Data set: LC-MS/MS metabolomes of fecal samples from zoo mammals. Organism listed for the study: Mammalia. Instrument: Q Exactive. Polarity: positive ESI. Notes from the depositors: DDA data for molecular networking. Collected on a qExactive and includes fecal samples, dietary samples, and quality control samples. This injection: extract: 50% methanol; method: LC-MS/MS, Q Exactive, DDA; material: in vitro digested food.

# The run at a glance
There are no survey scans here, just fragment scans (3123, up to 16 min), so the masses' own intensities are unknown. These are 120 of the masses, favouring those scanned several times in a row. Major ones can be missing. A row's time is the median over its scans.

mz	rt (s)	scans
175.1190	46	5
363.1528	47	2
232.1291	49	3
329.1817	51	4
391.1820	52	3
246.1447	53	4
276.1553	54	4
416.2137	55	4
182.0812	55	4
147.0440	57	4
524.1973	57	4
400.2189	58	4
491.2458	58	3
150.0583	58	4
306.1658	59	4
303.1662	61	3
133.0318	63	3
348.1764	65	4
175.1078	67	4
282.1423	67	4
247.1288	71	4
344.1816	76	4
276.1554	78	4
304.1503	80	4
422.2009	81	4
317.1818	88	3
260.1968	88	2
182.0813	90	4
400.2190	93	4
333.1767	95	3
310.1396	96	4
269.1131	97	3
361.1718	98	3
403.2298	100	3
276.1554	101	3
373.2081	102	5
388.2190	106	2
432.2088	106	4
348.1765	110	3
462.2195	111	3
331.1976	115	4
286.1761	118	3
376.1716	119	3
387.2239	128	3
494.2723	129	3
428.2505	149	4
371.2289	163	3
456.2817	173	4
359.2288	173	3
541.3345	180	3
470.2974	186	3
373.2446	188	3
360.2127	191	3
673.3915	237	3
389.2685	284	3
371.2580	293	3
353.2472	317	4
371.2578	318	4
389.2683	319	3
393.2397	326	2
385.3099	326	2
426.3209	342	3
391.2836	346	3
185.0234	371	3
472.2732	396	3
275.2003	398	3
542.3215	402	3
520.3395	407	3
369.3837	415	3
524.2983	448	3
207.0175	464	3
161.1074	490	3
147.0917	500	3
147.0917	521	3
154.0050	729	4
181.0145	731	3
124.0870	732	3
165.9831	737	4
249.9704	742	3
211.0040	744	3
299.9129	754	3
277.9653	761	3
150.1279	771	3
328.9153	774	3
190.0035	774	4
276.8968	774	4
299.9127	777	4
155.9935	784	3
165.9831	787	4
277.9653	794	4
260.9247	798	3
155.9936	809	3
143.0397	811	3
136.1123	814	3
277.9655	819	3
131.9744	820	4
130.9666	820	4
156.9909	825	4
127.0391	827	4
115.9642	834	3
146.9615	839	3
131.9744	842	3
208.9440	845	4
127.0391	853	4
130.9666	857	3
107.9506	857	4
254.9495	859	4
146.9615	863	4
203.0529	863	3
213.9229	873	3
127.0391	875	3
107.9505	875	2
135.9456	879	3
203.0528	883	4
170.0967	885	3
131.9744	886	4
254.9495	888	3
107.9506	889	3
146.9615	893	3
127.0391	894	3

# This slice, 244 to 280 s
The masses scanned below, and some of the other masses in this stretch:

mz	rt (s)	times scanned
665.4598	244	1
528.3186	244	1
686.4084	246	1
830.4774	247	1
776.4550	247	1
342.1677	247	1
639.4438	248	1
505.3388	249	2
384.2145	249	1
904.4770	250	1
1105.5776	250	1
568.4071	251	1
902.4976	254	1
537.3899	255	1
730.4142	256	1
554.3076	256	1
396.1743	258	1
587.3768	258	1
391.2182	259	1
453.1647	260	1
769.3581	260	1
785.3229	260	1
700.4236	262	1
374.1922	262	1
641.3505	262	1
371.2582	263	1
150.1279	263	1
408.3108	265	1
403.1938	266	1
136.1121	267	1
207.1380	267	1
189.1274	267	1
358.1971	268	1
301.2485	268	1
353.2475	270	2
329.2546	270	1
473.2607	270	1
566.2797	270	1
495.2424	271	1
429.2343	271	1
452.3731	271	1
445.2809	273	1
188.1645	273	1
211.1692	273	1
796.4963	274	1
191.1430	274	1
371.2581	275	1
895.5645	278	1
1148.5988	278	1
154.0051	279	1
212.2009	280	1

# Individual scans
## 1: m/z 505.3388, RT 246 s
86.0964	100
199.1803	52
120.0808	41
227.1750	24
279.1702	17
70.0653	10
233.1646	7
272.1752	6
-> [M+H]+ of C27H44N4O5; a weak lead is CC(C)CC(N)C(=O)NC(CC(C)C)C(=O)NC(CC(C)C)C(=O)NC(Cc1ccccc1)C(=O)O or something close to it. Likely class: Polypeptides.
Ranked candidates for C27H44N4O5 [M+H]+: CC(C)CC(N)C(=O)NC(CC(C)C)C(=O)NC(CC(C)C)C(=O)NC(Cc1ccccc1)C(=O)O (0.15); CCC(C)C(N)C(=O)NC(C(=O)NC(C(=O)NC(Cc1ccccc1)C(=O)O)C(C)CC)C(C)CC (0.06); something else (0.79)
Annotated peaks: m/z 70.0653 C4H8N+; m/z 86.0964 C5H12N+; m/z 120.0808 C8H10N+; m/z 199.1803 C11H23N2O+; m/z 227.1750 C12H23N2O2+; m/z 233.1646 C14H21N2O+; m/z 272.1752 C16H22N3O+; m/z 279.1702 C15H23N2O3+

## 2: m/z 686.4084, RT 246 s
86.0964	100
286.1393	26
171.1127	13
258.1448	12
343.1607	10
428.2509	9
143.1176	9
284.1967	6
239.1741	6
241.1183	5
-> Ion formula probably C31H56N7O10+. The call may need more than this one scan.
Annotated peaks: m/z 86.0964 C5H12N+; m/z 143.1176 C7H15N2O+; m/z 171.1127 C8H15N2O2+; m/z 241.1183 C11H17N2O4+; m/z 258.1448 C11H20N3O4+; m/z 284.1967 C14H26N3O3+; m/z 286.1393 C12H20N3O5+; m/z 428.2509 C19H34N5O6+

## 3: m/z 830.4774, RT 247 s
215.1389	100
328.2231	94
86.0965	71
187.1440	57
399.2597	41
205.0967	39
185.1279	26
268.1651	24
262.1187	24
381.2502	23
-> Low-mass fragments fit 86.0965 C5H12N+.

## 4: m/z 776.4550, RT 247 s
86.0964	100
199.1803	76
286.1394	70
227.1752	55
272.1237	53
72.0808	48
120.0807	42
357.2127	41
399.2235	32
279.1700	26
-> Likely formula C38H61N7O10 ([M+H]+, ion C38H62N7O10+).
Annotated peaks: m/z 72.0808 C4H10N+; m/z 86.0964 C5H12N+; m/z 120.0807 C8H10N+; m/z 199.1803 C11H23N2O+; m/z 227.1752 C12H23N2O2+; m/z 272.1237 C11H18N3O5+; m/z 279.1700 C15H23N2O3+; m/z 286.1394 C12H20N3O5+

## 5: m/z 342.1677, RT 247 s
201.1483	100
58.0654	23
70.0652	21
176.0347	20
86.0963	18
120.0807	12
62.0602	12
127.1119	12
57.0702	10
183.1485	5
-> Tentatively the lipid LPE 8:0 (C13H28NO7P, [M+H]+).
Annotated peaks: m/z 57.0702 C4H9+; m/z 58.0654 C3H8N+; m/z 62.0602 C2H8NO+; m/z 70.0652 C4H8N+; m/z 86.0963 C5H12N+; m/z 120.0807 C8H10N+; m/z 127.1119 C8H15O+; m/z 201.1483 C11H21O3+

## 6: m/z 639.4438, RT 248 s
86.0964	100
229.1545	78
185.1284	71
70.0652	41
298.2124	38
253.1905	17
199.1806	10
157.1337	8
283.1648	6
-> Formula candidates: C32H59N6O7+ 0.87. If right, neutral C32H58N6O7, [M+H]+. If C32H59N6O7+: fragments: 298.2124 C15H28N3O3+, 283.1648 C14H23N2O4+, 253.1905 C14H25N2O2+, 229.1545 C11H21N2O3+, 199.1806 C11H23N2O+, 185.1284 C9H17N2O2+, 157.1337 C8H17N2O+, 86.0964 C5H12N+, 70.0652 C4H8N+.

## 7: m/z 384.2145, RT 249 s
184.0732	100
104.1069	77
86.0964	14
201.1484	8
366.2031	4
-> Tentatively the lipid LPC 8:0 (C16H34NO7P, [M+H]+).
Annotated peaks: m/z 86.0964 C5H12N+; m/z 104.1069 C5H14NO+; m/z 184.0732 C5H15NO4P+; m/z 201.1484 C11H21O3+; m/z 366.2031 C16H33NO6P+ (H2O lost)

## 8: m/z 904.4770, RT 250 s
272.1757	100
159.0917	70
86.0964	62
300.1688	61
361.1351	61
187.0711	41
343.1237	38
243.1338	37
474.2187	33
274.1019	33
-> Low-mass fragments fit 159.0917 C10H11N2+, 86.0964 C5H12N+.

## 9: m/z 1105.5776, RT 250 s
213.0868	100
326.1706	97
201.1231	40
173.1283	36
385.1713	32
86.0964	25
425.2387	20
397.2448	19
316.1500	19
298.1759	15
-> Low-mass fragments fit 173.1283 C8H17N2O2+, 86.0964 C5H12N+.

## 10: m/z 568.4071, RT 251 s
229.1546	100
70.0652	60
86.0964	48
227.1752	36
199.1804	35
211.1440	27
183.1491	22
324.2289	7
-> Likely formula C29H53N5O6 ([M+H]+, ion C29H54N5O6+).
Annotated peaks: m/z 70.0652 C4H8N+; m/z 86.0964 C5H12N+; m/z 183.1491 C10H19N2O+; m/z 199.1804 C11H23N2O+; m/z 211.1440 C11H19N2O2+; m/z 227.1752 C12H23N2O2+; m/z 229.1546 C11H21N2O3+; m/z 324.2289 C17H30N3O3+

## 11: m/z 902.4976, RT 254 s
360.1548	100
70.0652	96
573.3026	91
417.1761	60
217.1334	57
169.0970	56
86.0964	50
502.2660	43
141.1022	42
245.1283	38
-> Ion formula probably C43H68N9O12+.
Annotated peaks: m/z 70.0652 C4H8N+; m/z 86.0964 C5H12N+; m/z 141.1022 C7H13N2O+; m/z 169.0970 C8H13N2O2+; m/z 217.1334 C13H17N2O+; m/z 245.1283 C14H17N2O2+; m/z 360.1548 C18H22N3O5+

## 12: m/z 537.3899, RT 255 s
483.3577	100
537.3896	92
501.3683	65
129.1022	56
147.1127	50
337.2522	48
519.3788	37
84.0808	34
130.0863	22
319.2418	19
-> [M+H]+ of Lys-CA (C30H52N2O6); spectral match. CC(CCC(=O)NC(CCCCN)C(=O)O)C1CCC2C3C(O)CC4CC(O)CCC4(C)C3CC(O)C12C.
Annotated peaks: m/z 84.0808 C5H10N+; m/z 129.1022 C6H13N2O+; m/z 130.0863 C6H12NO2+; m/z 147.1127 C6H15N2O2+; m/z 483.3577 C30H47N2O3+ (3 H2O lost); m/z 501.3683 C30H49N2O4+ (2 H2O lost); m/z 519.3788 C30H51N2O5+ (H2O lost); m/z 537.3896 precursor

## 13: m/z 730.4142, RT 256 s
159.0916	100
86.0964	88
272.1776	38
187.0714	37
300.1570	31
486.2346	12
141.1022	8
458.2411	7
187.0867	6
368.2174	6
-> Likely formula C36H55N7O9 ([M+H]+, ion C36H56N7O9+).
Annotated peaks: m/z 86.0964 C5H12N+; m/z 141.1022 C7H13N2O+; m/z 159.0916 C10H11N2+; m/z 187.0714 C7H11N2O4+; m/z 187.0867 C11H11N2O+; m/z 272.1776 C18H24O2+•; m/z 300.1570 C14H18N7O+; m/z 368.2174 C18H30N3O5+; m/z 486.2346 C24H32N5O6+

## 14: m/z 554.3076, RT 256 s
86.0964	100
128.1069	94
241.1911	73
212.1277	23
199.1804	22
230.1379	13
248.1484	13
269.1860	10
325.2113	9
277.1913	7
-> Low-mass fragments fit 128.1069 C7H14NO+, 86.0964 C5H12N+. Formula candidates: C27H44N3O9+ 0.08.

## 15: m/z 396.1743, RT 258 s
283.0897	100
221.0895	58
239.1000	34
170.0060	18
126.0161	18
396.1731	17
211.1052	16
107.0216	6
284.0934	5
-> Ion formula probably C16H27N3NaO7+. This ion alone may not settle the call.
Annotated peaks: m/z 107.0216 C3H4N2NaO+; m/z 126.0161 C3H5NNaO3+; m/z 170.0060 C4H5NNaO5+; m/z 211.1052 C8H16N2NaO3+; m/z 221.0895 C9H14N2NaO3+; m/z 239.1000 C9H16N2NaO4+; m/z 283.0897 C10H16N2NaO6+; m/z 396.1731 precursor

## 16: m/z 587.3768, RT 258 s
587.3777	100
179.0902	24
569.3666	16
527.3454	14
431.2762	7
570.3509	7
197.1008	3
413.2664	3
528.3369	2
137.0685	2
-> Likely formula C30H52N4O6 ([M+Na]+, ion C30H52N4NaO6+). Likely class: Steroids and steroid derivatives.
Annotated peaks: m/z 137.0685 C5H10N2NaO+; m/z 179.0902 C6H12N4NaO+; m/z 197.1008 C6H14N4NaO2+; m/z 413.2664 C24H38NaO4+; m/z 431.2762 C24H40NaO5+; m/z 527.3454 C29H48N2NaO5+ (CH4N2O lost); m/z 569.3666 C30H50N4NaO5+ (H2O lost); m/z 570.3509 C30H49N3NaO6+ (NH3 lost); m/z 587.3777 precursor

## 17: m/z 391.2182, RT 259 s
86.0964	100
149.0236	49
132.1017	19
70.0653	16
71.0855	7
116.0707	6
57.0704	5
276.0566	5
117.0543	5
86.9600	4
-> Ion formula probably C16H31N4O7+. This ion alone may not settle the call.
Annotated peaks: m/z 57.0704 C4H9+; m/z 70.0653 C4H8N+; m/z 71.0855 C5H11+; m/z 86.0964 C5H12N+; m/z 116.0707 C5H10NO2+; m/z 117.0543 C5H9O3+; m/z 132.1017 C6H14NO2+; m/z 149.0236 C8H5O3+

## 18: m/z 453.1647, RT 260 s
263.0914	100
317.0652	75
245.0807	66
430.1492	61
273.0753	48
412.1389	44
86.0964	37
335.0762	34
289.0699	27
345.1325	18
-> Low-mass fragments fit 86.0964 C5H12N+. Formula candidates: C24H25N2O7+ 0.09.

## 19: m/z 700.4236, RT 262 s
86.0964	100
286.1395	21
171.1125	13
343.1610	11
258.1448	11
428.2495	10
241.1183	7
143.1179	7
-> Low-mass fragments fit 171.1125 C8H15N2O2+, 143.1179 C7H15N2O+, 86.0964 C5H12N+. Formula candidates: C32H58N7O10+ 0.39.

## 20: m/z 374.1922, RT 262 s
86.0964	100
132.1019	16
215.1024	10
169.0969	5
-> Ion formula probably C16H28N3O7+.
Annotated peaks: m/z 86.0964 C5H12N+; m/z 132.1019 C6H14NO2+; m/z 169.0969 C8H13N2O2+; m/z 215.1024 C9H15N2O4+

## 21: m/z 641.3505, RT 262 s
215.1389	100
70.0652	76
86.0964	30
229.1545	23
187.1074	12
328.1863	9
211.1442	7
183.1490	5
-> Low-mass fragments fit 86.0964 C5H12N+, 70.0652 C4H8N+.

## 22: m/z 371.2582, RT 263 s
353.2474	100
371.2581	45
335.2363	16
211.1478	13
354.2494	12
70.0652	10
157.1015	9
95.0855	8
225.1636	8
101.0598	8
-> Formula only (level 4): ion C24H35O3+; adduct uncertain.
Annotated peaks: m/z 95.0855 C7H11+; m/z 101.0598 C5H9O2+; m/z 157.1015 C12H13+; m/z 211.1478 C16H19+; m/z 225.1636 C17H21+; m/z 335.2363 C24H31O+ (2 H2O lost); m/z 353.2474 C24H33O2+ (H2O lost); m/z 371.2581 precursor

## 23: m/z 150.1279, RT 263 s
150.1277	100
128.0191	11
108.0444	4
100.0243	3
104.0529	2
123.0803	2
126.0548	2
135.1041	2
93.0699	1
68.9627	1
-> Low-mass fragments fit 93.0699 C7H9+.

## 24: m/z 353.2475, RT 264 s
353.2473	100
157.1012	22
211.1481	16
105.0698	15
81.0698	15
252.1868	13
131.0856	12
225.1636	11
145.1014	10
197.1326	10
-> The ion is C24H33O2+. Likely class: Steroids and steroid derivatives.
Annotated peaks: m/z 81.0698 C6H9+; m/z 105.0698 C8H9+; m/z 131.0856 C10H11+; m/z 145.1014 C11H13+; m/z 157.1012 C12H13+; m/z 197.1326 C15H17+; m/z 211.1481 C16H19+; m/z 225.1636 C17H21+; m/z 252.1868 C19H24+•; m/z 353.2473 precursor

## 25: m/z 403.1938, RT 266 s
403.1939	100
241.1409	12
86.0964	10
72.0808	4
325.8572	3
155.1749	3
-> Mass differences fit C6H10O5 to 241.1409. Low-mass fragments fit 86.0964 C5H12N+, 72.0808 C4H10N+.

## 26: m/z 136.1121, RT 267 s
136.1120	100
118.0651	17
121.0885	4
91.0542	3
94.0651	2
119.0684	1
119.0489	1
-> The ion is C9H14N+.

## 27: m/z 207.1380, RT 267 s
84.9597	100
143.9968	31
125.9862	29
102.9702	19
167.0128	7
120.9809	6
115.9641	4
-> The ion is C13H19O2+. This ion alone may not settle the call. Much of the strong signal is not assigned to this ion.

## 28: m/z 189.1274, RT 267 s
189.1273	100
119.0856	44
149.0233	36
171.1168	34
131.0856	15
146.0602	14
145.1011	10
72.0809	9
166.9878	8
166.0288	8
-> The ion is C13H17O+.
Annotated peaks: m/z 119.0856 C9H11+ (C4H6O lost); m/z 131.0856 C10H11+ (C3H6O lost); m/z 145.1011 C11H13+ (C2H4O lost); m/z 171.1168 C13H15+ (H2O lost); m/z 189.1273 precursor

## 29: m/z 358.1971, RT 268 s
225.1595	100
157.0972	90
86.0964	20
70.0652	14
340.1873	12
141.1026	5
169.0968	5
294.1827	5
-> Likely formula C16H27N3O6 ([M+H]+, ion C16H28N3O6+). Likely class: Carboxylic acids and derivatives.
Annotated peaks: m/z 70.0652 C4H8N+; m/z 86.0964 C5H12N+; m/z 141.1026 C7H13N2O+; m/z 157.0972 C7H13N2O2+; m/z 169.0968 C8H13N2O2+; m/z 225.1595 C12H21N2O2+; m/z 340.1873 C16H26N3O5+ (H2O lost)

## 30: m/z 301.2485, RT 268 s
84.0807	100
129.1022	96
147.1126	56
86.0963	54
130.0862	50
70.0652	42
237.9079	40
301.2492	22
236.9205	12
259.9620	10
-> Likely formula C16H32N2O3 ([M+H]+, ion C16H33N2O3+). Likely class: Carboxylic acids and derivatives.
Ranked candidates for C16H32N2O3 [M+H]+: C10:0 N-Acyl Lysine, CCCCCCCCCC(=O)NCCCCC(N)C(=O)O (0.13); Lys-C10:0, CCCCCCCCCC(=O)NC(CCCCN)C(=O)O (0.10); something else (0.77)
Annotated peaks: m/z 70.0652 C4H8N+; m/z 84.0807 C5H10N+; m/z 86.0963 C5H12N+; m/z 129.1022 C6H13N2O+; m/z 130.0862 C6H12NO2+; m/z 147.1126 C6H15N2O2+; m/z 301.2492 precursor

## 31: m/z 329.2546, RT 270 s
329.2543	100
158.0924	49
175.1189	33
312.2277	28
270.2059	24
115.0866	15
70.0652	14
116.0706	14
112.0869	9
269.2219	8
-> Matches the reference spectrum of C10:0 N-Acyl Arginine. Formula C16H32N4O3, ion [M+H]+, structure CCCCCCCCCC(=O)NC(CCCN=C(N)N)C(=O)O.
Annotated peaks: m/z 70.0652 C4H8N+; m/z 112.0869 C5H10N3+; m/z 115.0866 C5H11N2O+; m/z 116.0706 C5H10NO2+; m/z 158.0924 C6H12N3O2+; m/z 175.1189 C6H15N4O2+; m/z 269.2219 C15H29N2O2+ (CH4N2O lost); m/z 270.2059 C15H28NO3+ (CH5N3 lost); m/z 312.2277 C16H30N3O3+ (NH3 lost); m/z 329.2543 precursor

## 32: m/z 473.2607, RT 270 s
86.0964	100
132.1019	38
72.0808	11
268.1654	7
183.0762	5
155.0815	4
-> Ion formula probably C21H37N4O8+.
Annotated peaks: m/z 72.0808 C4H10N+; m/z 86.0964 C5H12N+; m/z 132.1019 C6H14NO2+; m/z 155.0815 C7H11N2O2+; m/z 183.0762 C8H11N2O3+; m/z 268.1654 C13H22N3O3+

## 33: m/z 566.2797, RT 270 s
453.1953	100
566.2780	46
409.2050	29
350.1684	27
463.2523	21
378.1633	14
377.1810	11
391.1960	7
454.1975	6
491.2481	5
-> Ion formula probably C24H41N5NaO9+.
Annotated peaks: m/z 350.1684 C15H25N3NaO5+; m/z 378.1633 C16H25N3NaO6+; m/z 409.2050 C17H30N4NaO6+; m/z 453.1953 C18H30N4NaO8+; m/z 463.2523 C21H36N4NaO6+; m/z 491.2481 C22H36N4NaO7+ (C2H5NO2 lost); m/z 566.2780 precursor

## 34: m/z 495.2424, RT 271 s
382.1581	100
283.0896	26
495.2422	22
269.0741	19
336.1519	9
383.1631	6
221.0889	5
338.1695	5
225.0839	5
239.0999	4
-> Formula candidates: C21H36N4NaO8+ 0.10.

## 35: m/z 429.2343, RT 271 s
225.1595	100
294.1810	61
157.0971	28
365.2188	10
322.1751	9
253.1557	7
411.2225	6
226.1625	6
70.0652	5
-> Ion formula probably C19H33N4O7+.
Annotated peaks: m/z 70.0652 C4H8N+; m/z 157.0971 C7H13N2O2+; m/z 225.1595 C12H21N2O2+; m/z 294.1810 C15H24N3O3+; m/z 322.1751 C16H24N3O4+; m/z 365.2188 C18H29N4O4+ (CH2O2 + H2O lost); m/z 411.2225 C19H31N4O6+ (H2O lost)

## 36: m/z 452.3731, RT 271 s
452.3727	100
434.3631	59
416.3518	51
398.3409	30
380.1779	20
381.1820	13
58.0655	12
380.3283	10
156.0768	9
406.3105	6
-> The ion is C27H50NO4+. Likely class: Steroids and steroid derivatives.
Annotated peaks: m/z 58.0655 C3H8N+; m/z 398.3409 C27H44NO+ (3 H2O lost); m/z 416.3518 C27H46NO2+ (2 H2O lost); m/z 434.3631 C27H48NO3+ (H2O lost); m/z 452.3727 precursor

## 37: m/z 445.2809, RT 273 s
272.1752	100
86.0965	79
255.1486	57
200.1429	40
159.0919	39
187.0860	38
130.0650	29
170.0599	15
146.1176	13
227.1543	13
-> Likely formula C24H36N4O4 ([M+H]+, ion C24H37N4O4+).
Annotated peaks: m/z 86.0965 C5H12N+; m/z 130.0650 C9H8N+; m/z 146.1176 C7H16NO2+; m/z 159.0919 C10H11N2+; m/z 170.0599 C11H8NO+; m/z 187.0860 C11H11N2O+; m/z 200.1429 C14H18N+; m/z 227.1543 C15H19N2+; m/z 255.1486 C16H19N2O+; m/z 272.1752 C16H22N3O+

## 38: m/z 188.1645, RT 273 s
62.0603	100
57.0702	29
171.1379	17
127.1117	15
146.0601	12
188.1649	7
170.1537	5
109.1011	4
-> The ion is C10H22NO2+. Likely class: Organonitrogen compounds.
Annotated peaks: m/z 57.0702 C4H9+; m/z 62.0603 C2H8NO+; m/z 109.1011 C8H13+; m/z 127.1117 C8H15O+ (C2H7NO lost); m/z 170.1537 C10H20NO+ (H2O lost); m/z 171.1379 C10H19O2+ (NH3 lost); m/z 188.1649 precursor

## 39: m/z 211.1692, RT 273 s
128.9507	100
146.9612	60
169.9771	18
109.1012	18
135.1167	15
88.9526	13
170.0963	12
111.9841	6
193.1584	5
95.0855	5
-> Ion formula probably C13H23O2+. Much of the strong signal is not assigned to this ion.

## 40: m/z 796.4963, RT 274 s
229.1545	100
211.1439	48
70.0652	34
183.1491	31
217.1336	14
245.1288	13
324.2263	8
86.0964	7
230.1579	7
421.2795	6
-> Low-mass fragments fit 86.0964 C5H12N+, 70.0652 C4H8N+.

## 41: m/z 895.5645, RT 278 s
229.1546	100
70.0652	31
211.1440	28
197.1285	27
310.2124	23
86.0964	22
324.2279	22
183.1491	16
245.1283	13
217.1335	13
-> Low-mass fragments fit 86.0964 C5H12N+, 70.0652 C4H8N+.

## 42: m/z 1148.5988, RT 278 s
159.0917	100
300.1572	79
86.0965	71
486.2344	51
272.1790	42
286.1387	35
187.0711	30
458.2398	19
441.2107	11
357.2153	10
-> Low-mass fragments fit 159.0917 C10H11N2+, 86.0965 C5H12N+.

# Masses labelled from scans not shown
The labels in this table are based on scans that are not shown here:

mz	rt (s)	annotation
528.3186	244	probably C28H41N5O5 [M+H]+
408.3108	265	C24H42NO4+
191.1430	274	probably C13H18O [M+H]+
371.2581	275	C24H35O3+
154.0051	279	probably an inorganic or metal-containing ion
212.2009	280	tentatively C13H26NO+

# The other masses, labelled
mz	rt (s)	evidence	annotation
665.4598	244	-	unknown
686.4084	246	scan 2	tentatively C31H56N7O10+
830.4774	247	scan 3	unknown
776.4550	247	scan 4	probably C38H61N7O10 [M+H]+
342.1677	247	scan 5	tentatively LPE 8:0, C13H28NO7P [M+H]+, often an added standard
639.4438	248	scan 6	unknown
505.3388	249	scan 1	tentatively CC(C)CC(N)C(=O)NC(CC(C)C)C(=O)NC(CC(C)C)C(=O)NC(Cc1ccccc1)C(=O)O or an isomer, C27H44N4O5 [M+H]+
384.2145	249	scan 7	tentatively LPC 8:0, C16H34NO7P [M+H]+
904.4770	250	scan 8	unknown
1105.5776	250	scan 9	unknown
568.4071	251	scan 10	probably C29H53N5O6 [M+H]+
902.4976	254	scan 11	tentatively C43H68N9O12+
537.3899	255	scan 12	putatively Lys-CA, C30H52N2O6 [M+H]+
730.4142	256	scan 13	probably C36H55N7O9 [M+H]+
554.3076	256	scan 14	unknown
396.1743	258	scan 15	tentatively C16H27N3NaO7+
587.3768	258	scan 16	probably C30H52N4O6 [M+Na]+
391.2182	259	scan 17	tentatively C16H31N4O7+
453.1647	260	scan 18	unknown
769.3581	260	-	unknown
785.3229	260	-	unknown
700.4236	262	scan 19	unknown
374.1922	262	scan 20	tentatively C16H28N3O7+
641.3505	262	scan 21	unknown
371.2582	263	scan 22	C24H35O3+
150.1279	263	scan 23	unknown
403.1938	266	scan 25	unknown
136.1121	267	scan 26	probably C9H14N+
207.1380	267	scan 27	probably C13H19O2+ (the spectrum may be mixed)
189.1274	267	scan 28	C13H17O+
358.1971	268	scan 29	probably C16H27N3O6 [M+H]+
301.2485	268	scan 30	probably C16H32N2O3 [M+H]+
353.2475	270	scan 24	C24H33O2+
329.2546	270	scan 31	putatively C10:0 N-Acyl Arginine, C16H32N4O3 [M+H]+
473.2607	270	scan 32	tentatively C21H37N4O8+
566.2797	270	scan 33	tentatively C24H41N5NaO9+
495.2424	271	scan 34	unknown
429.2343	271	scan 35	tentatively C19H33N4O7+
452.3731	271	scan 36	C27H50NO4+
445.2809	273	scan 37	probably C24H36N4O4 [M+H]+
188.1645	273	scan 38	C10H22NO2+
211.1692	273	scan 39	tentatively C13H23O2+ (the spectrum may be mixed)
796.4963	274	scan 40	unknown
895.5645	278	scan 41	unknown
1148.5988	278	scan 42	unknown